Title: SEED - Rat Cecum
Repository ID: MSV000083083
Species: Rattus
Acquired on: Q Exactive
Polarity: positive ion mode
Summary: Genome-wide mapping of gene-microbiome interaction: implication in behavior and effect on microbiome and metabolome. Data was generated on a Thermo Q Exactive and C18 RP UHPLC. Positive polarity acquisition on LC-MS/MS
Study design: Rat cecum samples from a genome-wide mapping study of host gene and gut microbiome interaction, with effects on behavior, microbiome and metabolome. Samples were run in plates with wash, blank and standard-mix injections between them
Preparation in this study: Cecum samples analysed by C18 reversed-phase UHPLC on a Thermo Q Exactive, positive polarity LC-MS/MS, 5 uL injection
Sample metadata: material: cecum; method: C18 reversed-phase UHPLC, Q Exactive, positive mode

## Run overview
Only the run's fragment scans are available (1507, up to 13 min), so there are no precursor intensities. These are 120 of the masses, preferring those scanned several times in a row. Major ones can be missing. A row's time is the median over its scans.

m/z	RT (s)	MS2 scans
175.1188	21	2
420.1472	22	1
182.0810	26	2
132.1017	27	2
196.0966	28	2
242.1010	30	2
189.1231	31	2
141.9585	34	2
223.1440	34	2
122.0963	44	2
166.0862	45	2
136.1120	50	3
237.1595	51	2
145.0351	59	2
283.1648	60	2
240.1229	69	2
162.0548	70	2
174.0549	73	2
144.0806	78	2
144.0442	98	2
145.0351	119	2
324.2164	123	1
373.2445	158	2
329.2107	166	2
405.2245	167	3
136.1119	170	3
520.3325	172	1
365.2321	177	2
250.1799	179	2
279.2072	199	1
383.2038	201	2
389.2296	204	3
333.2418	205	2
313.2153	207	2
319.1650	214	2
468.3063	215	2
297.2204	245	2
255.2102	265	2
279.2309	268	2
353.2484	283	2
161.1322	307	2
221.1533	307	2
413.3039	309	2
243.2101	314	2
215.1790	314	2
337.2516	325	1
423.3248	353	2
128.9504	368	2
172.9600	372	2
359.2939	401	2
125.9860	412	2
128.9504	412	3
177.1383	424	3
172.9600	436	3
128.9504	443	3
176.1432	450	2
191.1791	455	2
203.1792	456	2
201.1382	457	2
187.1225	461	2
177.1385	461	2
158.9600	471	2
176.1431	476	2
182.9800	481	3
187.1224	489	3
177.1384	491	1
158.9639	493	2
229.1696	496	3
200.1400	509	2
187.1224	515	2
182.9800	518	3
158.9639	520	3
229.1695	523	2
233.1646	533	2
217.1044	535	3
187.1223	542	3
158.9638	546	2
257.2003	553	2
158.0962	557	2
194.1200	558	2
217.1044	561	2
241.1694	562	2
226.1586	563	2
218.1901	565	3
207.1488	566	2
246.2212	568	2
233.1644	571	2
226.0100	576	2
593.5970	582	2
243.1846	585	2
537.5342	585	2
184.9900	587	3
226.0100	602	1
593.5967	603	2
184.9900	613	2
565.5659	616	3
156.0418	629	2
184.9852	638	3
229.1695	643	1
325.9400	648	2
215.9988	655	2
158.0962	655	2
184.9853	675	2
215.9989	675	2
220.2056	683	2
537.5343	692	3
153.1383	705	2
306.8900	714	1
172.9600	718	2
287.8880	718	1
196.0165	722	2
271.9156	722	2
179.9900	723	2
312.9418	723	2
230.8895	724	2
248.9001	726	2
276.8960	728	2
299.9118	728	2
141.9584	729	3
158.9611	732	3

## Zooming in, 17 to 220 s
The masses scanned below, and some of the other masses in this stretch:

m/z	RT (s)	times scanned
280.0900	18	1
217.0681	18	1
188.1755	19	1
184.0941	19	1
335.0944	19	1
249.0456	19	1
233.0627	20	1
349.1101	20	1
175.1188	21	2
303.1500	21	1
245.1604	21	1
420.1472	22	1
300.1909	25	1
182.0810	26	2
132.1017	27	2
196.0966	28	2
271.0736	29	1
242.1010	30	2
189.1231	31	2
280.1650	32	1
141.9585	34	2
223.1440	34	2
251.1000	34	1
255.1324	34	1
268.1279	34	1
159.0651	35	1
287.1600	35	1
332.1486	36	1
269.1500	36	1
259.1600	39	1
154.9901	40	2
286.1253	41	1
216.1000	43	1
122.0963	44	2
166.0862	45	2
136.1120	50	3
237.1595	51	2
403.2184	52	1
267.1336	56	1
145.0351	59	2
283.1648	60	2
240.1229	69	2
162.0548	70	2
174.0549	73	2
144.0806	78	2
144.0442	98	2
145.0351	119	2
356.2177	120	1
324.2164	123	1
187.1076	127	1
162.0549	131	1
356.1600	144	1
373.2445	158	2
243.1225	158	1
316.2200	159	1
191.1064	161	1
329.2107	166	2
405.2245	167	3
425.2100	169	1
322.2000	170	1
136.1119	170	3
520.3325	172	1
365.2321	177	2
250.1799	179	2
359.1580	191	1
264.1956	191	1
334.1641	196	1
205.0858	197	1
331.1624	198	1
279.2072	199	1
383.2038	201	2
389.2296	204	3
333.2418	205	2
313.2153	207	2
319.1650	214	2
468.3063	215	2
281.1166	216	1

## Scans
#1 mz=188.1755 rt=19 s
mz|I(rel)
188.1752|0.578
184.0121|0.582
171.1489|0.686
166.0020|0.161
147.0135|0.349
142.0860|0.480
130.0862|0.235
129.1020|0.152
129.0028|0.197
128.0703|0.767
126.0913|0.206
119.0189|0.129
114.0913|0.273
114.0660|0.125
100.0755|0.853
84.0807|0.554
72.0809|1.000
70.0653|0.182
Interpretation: [M+H]+ of C9H21N3O; best candidate, uncertain: N1-Acetylspermidine, CC(=O)NCCCNCCCCN. (p = 0.62).
Structure candidates for C9H21N3O [M+H]+, most likely first:
N1-Acetylspermidine, CC(=O)NCCCNCCCCN: 0.62
N8-Acetylspermidine, CC(=O)NCCCCNCCCN: 0.05
other: 0.33
Peak assignments:
70.0653 C4H8N+ (C5H14N2O lost)
72.0809 C4H10N+ (C5H12N2O lost)
84.0807 C5H10N+ (C4H12N2O lost)
100.0755 C5H10NO+ (C4H12N2 lost)
114.0913 C6H12NO+ (C3H10N2 lost)
129.1020 C6H13N2O+ (C3H9N lost)
171.1489 C9H19N2O+ (NH3 lost)
188.1752 C9H22N3O+ (precursor)

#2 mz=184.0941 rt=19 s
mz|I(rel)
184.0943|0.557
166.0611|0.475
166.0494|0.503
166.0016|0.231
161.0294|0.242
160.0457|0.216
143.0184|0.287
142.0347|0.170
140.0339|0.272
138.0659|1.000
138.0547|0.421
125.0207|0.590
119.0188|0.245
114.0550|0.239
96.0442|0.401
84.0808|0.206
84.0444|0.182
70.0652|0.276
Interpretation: [M+Na]+ of C7H15NO3; best candidate, uncertain: Carnitine, C[N+](C)(C)CC(O)CC(=O)O.

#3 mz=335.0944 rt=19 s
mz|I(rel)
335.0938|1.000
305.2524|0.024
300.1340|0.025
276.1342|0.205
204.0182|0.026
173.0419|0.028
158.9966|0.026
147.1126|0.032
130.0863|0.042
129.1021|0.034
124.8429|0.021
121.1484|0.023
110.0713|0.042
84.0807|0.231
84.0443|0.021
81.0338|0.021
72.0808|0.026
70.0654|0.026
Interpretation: Precursor loses C6H10O5 to 173.0419. By mass alone: 130.0863 C6H12NO2+, 129.1021 C6H13N2O+, 110.0713 C5H8N3+, 84.0807 C5H10N+, 84.0443 C4H6NO+, 81.0338 C5H5O+, 72.0808 C4H10N+, 70.0654 C4H8N+.

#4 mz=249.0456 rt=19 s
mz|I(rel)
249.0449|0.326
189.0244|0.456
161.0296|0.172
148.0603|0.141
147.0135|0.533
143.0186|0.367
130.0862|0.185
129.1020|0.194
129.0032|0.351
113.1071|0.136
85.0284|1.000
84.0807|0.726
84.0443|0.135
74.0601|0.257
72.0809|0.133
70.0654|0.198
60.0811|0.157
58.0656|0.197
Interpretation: Precursor loses C2H4O2 to 189.0244.

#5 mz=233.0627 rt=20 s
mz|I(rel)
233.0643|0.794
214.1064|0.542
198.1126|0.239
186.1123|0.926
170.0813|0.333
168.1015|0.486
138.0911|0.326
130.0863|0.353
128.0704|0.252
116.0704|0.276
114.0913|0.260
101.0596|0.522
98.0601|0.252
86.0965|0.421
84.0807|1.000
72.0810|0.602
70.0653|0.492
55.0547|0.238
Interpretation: By mass alone: 128.0704 C6H10NO2+, 101.0596 C5H9O2+, 98.0601 C5H8NO+, 70.0653 C4H8N+, 55.0547 C4H7+.

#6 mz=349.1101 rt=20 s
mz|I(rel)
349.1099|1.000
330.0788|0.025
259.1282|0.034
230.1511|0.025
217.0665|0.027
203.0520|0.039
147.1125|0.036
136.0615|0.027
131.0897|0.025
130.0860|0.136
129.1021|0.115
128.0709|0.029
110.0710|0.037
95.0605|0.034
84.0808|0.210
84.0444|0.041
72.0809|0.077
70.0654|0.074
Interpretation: Precursor loses C6H10O4 to 203.0520. By mass alone: 147.1125 C6H15N2O2+, 136.0615 C5H6N5+, 130.0860 C6H12NO2+, 129.1021 C6H13N2O+, 128.0709 C6H10NO2+, 110.0710 C5H8N3+, 95.0605 C5H7N2+, 84.0808 C5H10N+, 84.0444 C4H6NO+, 72.0809 C4H10N+, 70.0654 C4H8N+.

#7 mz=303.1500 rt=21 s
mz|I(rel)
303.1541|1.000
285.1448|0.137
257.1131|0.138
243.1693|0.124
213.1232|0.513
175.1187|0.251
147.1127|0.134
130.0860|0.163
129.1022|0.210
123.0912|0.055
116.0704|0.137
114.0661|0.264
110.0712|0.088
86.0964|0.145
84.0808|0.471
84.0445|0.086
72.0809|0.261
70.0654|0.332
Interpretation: By mass alone: 147.1127 C6H15N2O2+, 130.0860 C6H12NO2+, 129.1022 C6H13N2O+, 123.0912 C7H11N2+, 116.0704 C5H10NO2+, 114.0661 C4H8N3O+, 110.0712 C5H8N3+, 86.0964 C5H12N+, 84.0808 C5H10N+, 84.0445 C4H6NO+, 72.0809 C4H10N+, 70.0654 C4H8N+.

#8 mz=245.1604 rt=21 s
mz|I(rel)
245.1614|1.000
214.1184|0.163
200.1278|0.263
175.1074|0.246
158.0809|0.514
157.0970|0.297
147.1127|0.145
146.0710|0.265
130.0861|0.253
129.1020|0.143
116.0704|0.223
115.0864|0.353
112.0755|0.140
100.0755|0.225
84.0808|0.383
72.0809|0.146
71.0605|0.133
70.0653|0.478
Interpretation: Ion formula C10H21N4O3+; adduct and structure open. Another ion of the same compound would help confirm this. (p = 0.91).
Peak assignments:
70.0653 C4H8N+ (C6H13N3O3 lost)
71.0605 C3H7N2+ (C7H14N2O3 lost)
72.0809 C4H10N+ (C6H11N3O3 lost)
84.0808 C5H10N+ (C5H11N3O3 lost)
100.0755 C5H10NO+ (C5H11N3O2 lost)
112.0755 C6H10NO+ (C4H11N3O2 lost)
115.0864 C5H11N2O+ (C5H10N2O2 lost)
116.0704 C5H10NO2+ (C5H11N3O lost)
129.1020 C6H13N2O+ (C4H8N2O2 lost)
130.0861 C6H12NO2+ (C4H9N3O lost)
146.0710 C8H8N3+
147.1127 C6H15N2O2+ (C4H6N2O lost)
157.0970 C7H13N2O2+ (C3H8N2O lost)
158.0809 C7H12NO3+ (C3H9N3 lost)
175.1074 C7H15N2O3+ (C3H6N2 lost)
214.1184 C9H16N3O3+ (CH5N lost)
245.1614 C10H21N4O3+ (precursor)

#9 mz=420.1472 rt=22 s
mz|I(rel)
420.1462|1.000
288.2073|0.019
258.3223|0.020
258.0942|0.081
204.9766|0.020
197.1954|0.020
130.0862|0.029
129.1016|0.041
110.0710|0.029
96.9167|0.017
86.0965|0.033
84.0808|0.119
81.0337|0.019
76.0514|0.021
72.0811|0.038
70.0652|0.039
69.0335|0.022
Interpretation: Best ion formula, uncertain: C15H27NNaO11+. This scan alone may not settle the call. (p = 0.79).
Structure candidates for C15H27NO11 [M+Na]+, most likely first:
COC1OC(CO)C(O)C(OC2OC(CO)C(O)C(O)C2O)C1NC(C)=O: 0.12
beta-Galp-(1->4)-GlcpNAc-OMe, COC1OC(CO)C(OC2OC(CO)C(O)C(O)C2O)C(O)C1NC(C)=O: 0.08
COCC1OC(O)C(NC(C)=O)C(OC2OC(CO)C(O)C(O)C2O)C1O: 0.05
C=C(N)COCC1OC(OC2(CO)OC(CO)C(O)C2O)C(O)C(O)C1O: 0.04
other: 0.71
Peak assignments:
69.0335 C4H5O+
70.0652 C4H8N+
72.0811 C4H10N+
81.0337 C5H5O+
84.0808 C5H10N+
86.0965 C5H12N+
130.0862 C6H12NO2+
258.0942 C9H17NNaO6+ (C6H10O5 lost)
420.1462 C15H27NNaO11+ (precursor)

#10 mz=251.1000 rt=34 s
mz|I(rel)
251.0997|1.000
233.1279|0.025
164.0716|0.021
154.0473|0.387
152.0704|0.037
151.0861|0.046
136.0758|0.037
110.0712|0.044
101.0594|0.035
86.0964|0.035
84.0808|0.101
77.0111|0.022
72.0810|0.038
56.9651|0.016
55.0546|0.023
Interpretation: Best ion formula, uncertain: C10H16N2NaO4+. (p = 0.50).
Peak assignments:
55.0546 C4H7+ (C6H9N2NaO4 lost)
72.0810 C4H10N+ (C6H6NNaO4 lost)
77.0111 C2H2N2Na+ (C8H14O4 lost)
84.0808 C5H10N+ (C5H6NNaO4 lost)
86.0964 C5H12N+ (C5H4NNaO4 lost)
101.0594 C5H9O2+ (C5H7N2NaO2 lost)
136.0758 C8H10NO+ (C2H6NNaO3 lost)
151.0861 C8H11N2O+ (C2H5NaO3 lost)
152.0704 C8H10NO2+ (C2H6NNaO2 lost)
154.0473 C5H9NNaO3+ (C5H7NO lost)
251.0997 C10H16N2NaO4+ (precursor)

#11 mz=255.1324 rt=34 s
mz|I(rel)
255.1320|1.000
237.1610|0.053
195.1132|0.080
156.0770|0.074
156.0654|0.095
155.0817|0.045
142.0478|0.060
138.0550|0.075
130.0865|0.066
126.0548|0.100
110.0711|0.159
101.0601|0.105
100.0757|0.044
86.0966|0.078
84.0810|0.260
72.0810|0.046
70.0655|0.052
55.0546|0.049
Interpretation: By mass alone: 156.0654 C7H10NO3+, 155.0817 C7H11N2O2+, 138.0550 C7H8NO2+, 130.0865 C6H12NO2+, 126.0548 C6H8NO2+, 110.0711 C5H8N3+, 101.0601 C5H9O2+, 100.0757 C5H10NO+, 86.0966 C5H12N+, 84.0810 C5H10N+, 72.0810 C4H10N+, 70.0655 C4H8N+, 55.0546 C4H7+.

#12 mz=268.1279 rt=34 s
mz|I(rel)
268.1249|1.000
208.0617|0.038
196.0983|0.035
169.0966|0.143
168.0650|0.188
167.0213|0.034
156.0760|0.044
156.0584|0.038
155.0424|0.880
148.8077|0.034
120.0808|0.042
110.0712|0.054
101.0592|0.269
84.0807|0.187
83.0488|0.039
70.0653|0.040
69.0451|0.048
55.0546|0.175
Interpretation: Best ion formula, uncertain: C10H19N3NaO4+. (p = 0.65). Class: Carboxylic acids and derivatives.
Structure candidates for C10H19N3O4 [M+Na]+, most likely first:
Ile-Asn, CCC(C)C(N)C(=O)NC(CC(N)=O)C(=O)O: 0.08
leucylasparagine, CC(C)CC(N)C(=O)NC(CC(N)=O)C(=O)O: 0.04
other: 0.88
Peak assignments:
55.0546 C4H7+
69.0451 C3H5N2+ (C7H14NNaO4 lost)
70.0653 C4H8N+ (C6H11N2NaO4 lost)
83.0488 C5H7O+ (C5H12N3NaO3 lost)
84.0807 C5H10N+ (C5H9N2NaO4 lost)
101.0592 C5H9O2+ (C5H10N3NaO2 lost)
110.0712 C5H8N3+ (C5H11NaO4 lost)
120.0808 C8H10N+
155.0424 C4H8N2NaO3+ (C6H11NO lost)
156.0760 C6H10N3O2+ (C4H9NaO2 lost)
168.0650 C8H10NO3+
169.0966 C8H13N2O2+ (C2H6NNaO2 lost)
268.1249 C10H19N3NaO4+ (precursor)

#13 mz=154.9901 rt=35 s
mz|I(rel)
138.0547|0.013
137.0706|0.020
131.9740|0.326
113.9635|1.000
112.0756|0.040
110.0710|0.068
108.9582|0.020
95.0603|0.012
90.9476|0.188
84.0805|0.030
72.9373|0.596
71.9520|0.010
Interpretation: Reads as inorganic or metal-containing ion. (p = 0.80)

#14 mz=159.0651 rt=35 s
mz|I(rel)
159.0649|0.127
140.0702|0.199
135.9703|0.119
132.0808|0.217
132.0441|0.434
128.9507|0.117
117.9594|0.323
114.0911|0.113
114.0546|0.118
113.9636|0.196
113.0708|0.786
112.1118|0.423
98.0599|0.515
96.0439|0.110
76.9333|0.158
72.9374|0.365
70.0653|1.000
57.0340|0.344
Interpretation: By mass alone: 114.0546 C5H8NO2+, 113.0708 C5H9N2O+, 98.0599 C5H8NO+, 57.0340 C3H5O+.

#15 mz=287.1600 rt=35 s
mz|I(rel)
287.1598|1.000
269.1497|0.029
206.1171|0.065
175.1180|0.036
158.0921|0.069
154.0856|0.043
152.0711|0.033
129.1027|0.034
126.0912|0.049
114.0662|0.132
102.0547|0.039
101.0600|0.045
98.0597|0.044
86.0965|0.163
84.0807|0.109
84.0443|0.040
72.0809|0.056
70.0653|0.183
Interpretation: Best ion formula, uncertain: C13H23N2O5+. (p = 0.59).
Peak assignments:
70.0653 C4H8N+
72.0809 C4H10N+
84.0443 C4H6NO+
84.0807 C5H10N+
86.0965 C5H12N+
98.0597 C5H8NO+ (C8H15NO4 lost)
101.0600 C5H9O2+ (C8H14N2O3 lost)
102.0547 C4H8NO2+ (C9H15NO3 lost)
126.0912 C7H12NO+ (C6H11NO4 lost)
129.1027 C6H13N2O+ (C7H10O4 lost)
152.0711 C8H10NO2+ (C5H13NO3 lost)
154.0856 C8H12NO2+ (C5H11NO3 lost)
206.1171 C12H16NO2+
269.1497 C13H21N2O4+ (H2O lost)
287.1598 C13H23N2O5+ (precursor)

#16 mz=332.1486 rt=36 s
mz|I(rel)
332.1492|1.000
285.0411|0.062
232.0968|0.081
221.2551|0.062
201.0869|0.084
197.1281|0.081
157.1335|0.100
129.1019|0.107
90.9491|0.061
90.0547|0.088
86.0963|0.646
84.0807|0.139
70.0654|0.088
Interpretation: Best ion formula, uncertain: C18H22NO5+. This scan alone may not settle the call. (p = 0.82).
Structure candidates for C18H21NO5 [M+H]+, most likely first:
Undulatine, COc1c2c(cc3c1OCO3)C13CCN(C2)C1CC(OC)C1OC13: 0.24
other: 0.76
Peak assignments:
70.0654 C4H8N+
84.0807 C5H10N+
86.0963 C5H12N+
90.0547 C3H8NO2+
232.0968 C13H14NO3+ (C5H8O2 lost)
332.1492 C18H22NO5+ (precursor)

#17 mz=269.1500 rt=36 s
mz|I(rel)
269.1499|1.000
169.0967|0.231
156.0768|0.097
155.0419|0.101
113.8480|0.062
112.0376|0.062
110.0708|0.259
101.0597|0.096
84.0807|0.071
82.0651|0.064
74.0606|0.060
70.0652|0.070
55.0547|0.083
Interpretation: By mass alone: 110.0708 C5H8N3+, 101.0597 C5H9O2+, 84.0807 C5H10N+, 82.0651 C5H8N+, 74.0606 C3H8NO+, 70.0652 C4H8N+, 55.0547 C4H7+.

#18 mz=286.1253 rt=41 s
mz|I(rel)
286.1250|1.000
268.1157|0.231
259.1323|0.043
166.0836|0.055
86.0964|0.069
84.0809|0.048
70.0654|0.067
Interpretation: Likely formula C11H21NO6 ([M+Na]+, ion C11H21NNaO6+). (p = 0.96).
Peak assignments:
70.0654 C4H8N+
84.0809 C5H10N+
86.0964 C5H12N+
166.0836 C7H13NNaO2+ (C4H8O4 lost)
268.1157 C11H19NNaO5+ (H2O lost)
286.1250 C11H21NNaO6+ (precursor)

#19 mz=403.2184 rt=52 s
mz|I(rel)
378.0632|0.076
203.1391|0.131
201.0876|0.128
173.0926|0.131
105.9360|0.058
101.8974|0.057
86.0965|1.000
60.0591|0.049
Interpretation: Likely formula C17H30N4O7 ([M+H]+, ion C17H31N4O7+). (p = 0.97).
Peak assignments:
86.0965 C5H12N+
173.0926 C7H13N2O3+
201.0876 C8H13N2O4+
203.1391 C9H19N2O3+

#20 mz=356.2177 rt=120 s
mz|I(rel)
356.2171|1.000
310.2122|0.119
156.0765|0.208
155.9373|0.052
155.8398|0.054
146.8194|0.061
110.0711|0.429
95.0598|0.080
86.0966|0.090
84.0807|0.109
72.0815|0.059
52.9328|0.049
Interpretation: Likely formula C17H29N3O5 ([M+H]+, ion C17H30N3O5+). (p = 0.83).
Peak assignments:
72.0815 C4H10N+
84.0807 C5H10N+
86.0966 C5H12N+
95.0598 C5H7N2+
110.0711 C5H8N3+
156.0765 C6H10N3O2+
310.2122 C16H28N3O3+ (CH2O2 lost)
356.2171 C17H30N3O5+ (precursor)

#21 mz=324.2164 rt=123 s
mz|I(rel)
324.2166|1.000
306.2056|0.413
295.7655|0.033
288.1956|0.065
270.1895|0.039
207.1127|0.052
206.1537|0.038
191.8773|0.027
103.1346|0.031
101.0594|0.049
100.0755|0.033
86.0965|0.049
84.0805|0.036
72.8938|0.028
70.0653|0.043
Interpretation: Best ion formula, uncertain: C18H30NO4+. (p = 0.79).
Peak assignments:
70.0653 C4H8N+
84.0805 C5H10N+
86.0965 C5H12N+
100.0755 C5H10NO+
101.0594 C5H9O2+
206.1537 C13H20NO+ (C5H10O3 lost)
288.1956 C18H26NO2+ (2 H2O lost)
306.2056 C18H28NO3+ (H2O lost)
324.2166 C18H30NO4+ (precursor)

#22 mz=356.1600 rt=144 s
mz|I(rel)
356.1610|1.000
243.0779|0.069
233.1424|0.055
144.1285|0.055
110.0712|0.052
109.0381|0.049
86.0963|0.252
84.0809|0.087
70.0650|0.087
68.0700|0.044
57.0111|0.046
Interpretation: By mass alone: 110.0712 C5H8N3+, 86.0963 C5H12N+, 84.0809 C5H10N+, 70.0650 C4H8N+.

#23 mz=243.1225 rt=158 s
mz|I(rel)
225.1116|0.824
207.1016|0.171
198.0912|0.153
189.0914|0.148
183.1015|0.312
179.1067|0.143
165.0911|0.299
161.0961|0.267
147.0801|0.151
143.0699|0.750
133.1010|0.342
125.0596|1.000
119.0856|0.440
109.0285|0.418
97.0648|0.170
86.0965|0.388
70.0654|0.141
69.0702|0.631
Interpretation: Precursor loses H2O to 225.1116, 2 H2O to 207.1016, C2H4O2 to 183.1015, C6H10O4 to 97.0648. By mass alone: 165.0911 C10H13O2+, 143.0699 C7H11O3+, 133.1010 C10H13+, 125.0596 C7H9O2+, 119.0856 C9H11+, 109.0285 C6H5O2+, 97.0648 C6H9O+, 86.0965 C5H12N+, 70.0654 C4H8N+, 69.0702 C5H9+.

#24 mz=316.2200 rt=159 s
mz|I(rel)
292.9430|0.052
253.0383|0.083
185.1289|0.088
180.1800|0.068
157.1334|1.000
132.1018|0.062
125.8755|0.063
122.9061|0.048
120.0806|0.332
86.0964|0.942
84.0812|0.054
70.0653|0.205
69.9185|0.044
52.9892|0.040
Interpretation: By mass alone: 132.1018 C6H14NO2+, 86.0964 C5H12N+, 84.0812 C5H10N+, 70.0653 C4H8N+.

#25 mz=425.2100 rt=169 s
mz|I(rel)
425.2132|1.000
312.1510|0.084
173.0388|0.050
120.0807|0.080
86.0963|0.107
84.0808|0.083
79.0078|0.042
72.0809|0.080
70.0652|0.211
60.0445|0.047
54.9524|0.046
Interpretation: By mass alone: 120.0807 C8H10N+, 86.0963 C5H12N+, 84.0808 C5H10N+, 72.0809 C4H10N+, 70.0652 C4H8N+, 60.0445 C2H6NO+. Tentative formulas, best first: C21H33N2O5S+, score 0.47; C24H30ClN4O+, score 0.09.

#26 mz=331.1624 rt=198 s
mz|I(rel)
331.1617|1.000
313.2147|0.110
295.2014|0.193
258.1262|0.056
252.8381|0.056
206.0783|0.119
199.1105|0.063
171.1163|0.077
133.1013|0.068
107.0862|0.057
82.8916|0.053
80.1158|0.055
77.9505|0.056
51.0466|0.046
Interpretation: Best ion formula, uncertain: C16H24N2NaO4+. This scan alone may not settle the call.

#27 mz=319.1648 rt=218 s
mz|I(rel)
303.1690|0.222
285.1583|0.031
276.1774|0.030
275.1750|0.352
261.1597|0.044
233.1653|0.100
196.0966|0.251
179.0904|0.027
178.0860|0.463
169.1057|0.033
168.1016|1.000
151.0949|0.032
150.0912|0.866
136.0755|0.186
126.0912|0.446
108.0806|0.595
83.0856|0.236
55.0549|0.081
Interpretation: Best ion formula, uncertain: C17H23N2O4+. (p = 0.72).
Peak assignments:
55.0549 C4H7+
83.0856 C6H11+
108.0806 C7H10N+
126.0912 C7H12NO+ (C10H11NO3 lost)
136.0755 C8H10NO+ (C9H13NO3 lost)
150.0912 C9H12NO+ (C8H11NO3 lost)
168.1016 C9H14NO2+ (C8H9NO2 lost)
178.0860 C10H12NO2+ (C7H11NO2 lost)
196.0966 C10H14NO3+ (C7H9NO lost)
233.1653 C14H21N2O+ (C3H2O3 lost)
261.1597 C15H21N2O2+ (C2H2O2 lost)
275.1750 C16H23N2O2+ (CO2 lost)

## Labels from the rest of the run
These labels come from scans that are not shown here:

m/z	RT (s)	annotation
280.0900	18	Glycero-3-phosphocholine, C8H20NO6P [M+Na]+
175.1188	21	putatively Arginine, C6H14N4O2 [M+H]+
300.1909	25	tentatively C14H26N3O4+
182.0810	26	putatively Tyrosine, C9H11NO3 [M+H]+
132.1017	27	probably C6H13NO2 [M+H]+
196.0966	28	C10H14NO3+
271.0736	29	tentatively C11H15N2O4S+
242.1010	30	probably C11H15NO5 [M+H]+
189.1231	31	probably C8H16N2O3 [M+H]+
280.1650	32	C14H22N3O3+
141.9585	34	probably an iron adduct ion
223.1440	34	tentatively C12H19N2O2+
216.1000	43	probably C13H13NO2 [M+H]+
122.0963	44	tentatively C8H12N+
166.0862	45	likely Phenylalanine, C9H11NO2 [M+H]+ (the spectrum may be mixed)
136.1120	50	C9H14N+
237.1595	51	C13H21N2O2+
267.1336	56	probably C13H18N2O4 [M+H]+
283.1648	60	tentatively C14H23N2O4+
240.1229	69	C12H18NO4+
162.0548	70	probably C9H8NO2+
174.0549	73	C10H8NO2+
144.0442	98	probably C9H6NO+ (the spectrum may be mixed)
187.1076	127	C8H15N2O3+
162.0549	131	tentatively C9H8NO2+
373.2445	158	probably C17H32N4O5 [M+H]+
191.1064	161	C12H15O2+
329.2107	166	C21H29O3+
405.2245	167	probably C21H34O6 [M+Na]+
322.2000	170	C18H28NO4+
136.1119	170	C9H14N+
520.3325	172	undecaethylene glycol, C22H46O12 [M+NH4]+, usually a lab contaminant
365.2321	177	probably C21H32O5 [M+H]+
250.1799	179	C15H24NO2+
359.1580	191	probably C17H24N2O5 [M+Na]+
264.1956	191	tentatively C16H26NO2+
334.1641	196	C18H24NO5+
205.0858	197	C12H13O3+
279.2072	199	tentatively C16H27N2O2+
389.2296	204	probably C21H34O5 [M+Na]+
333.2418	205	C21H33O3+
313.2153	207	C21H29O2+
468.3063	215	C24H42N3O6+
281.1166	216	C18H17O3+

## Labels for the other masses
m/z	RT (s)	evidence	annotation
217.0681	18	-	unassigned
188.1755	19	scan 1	tentatively N1-Acetylspermidine, C9H21N3O [M+H]+
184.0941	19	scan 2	tentatively Carnitine, C7H15NO3 [M+Na]+
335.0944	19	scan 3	unassigned
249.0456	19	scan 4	unassigned
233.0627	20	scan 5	unassigned
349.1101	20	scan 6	unassigned
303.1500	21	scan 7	unassigned
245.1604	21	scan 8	probably C10H21N4O3+
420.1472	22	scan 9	tentatively C15H27NNaO11+
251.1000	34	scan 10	tentatively C10H16N2NaO4+
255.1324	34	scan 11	unassigned
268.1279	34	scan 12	tentatively C10H19N3NaO4+
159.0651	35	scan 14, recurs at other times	unassigned (perhaps background, or a peak's tail)
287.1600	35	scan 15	tentatively C13H23N2O5+
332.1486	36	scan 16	tentatively C18H22NO5+
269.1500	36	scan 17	unassigned
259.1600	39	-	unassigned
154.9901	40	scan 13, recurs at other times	probably an inorganic or metal-containing ion (perhaps background, or a peak's tail)
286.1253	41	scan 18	probably C11H21NO6 [M+Na]+
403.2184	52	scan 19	probably C17H30N4O7 [M+H]+
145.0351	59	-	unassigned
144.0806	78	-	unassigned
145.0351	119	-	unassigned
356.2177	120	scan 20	probably C17H29N3O5 [M+H]+
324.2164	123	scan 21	tentatively C18H30NO4+
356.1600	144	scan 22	unassigned
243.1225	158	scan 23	unassigned
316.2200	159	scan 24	unassigned
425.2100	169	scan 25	unassigned
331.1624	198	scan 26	tentatively C16H24N2NaO4+
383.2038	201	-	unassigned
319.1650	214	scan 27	tentatively C17H23N2O4+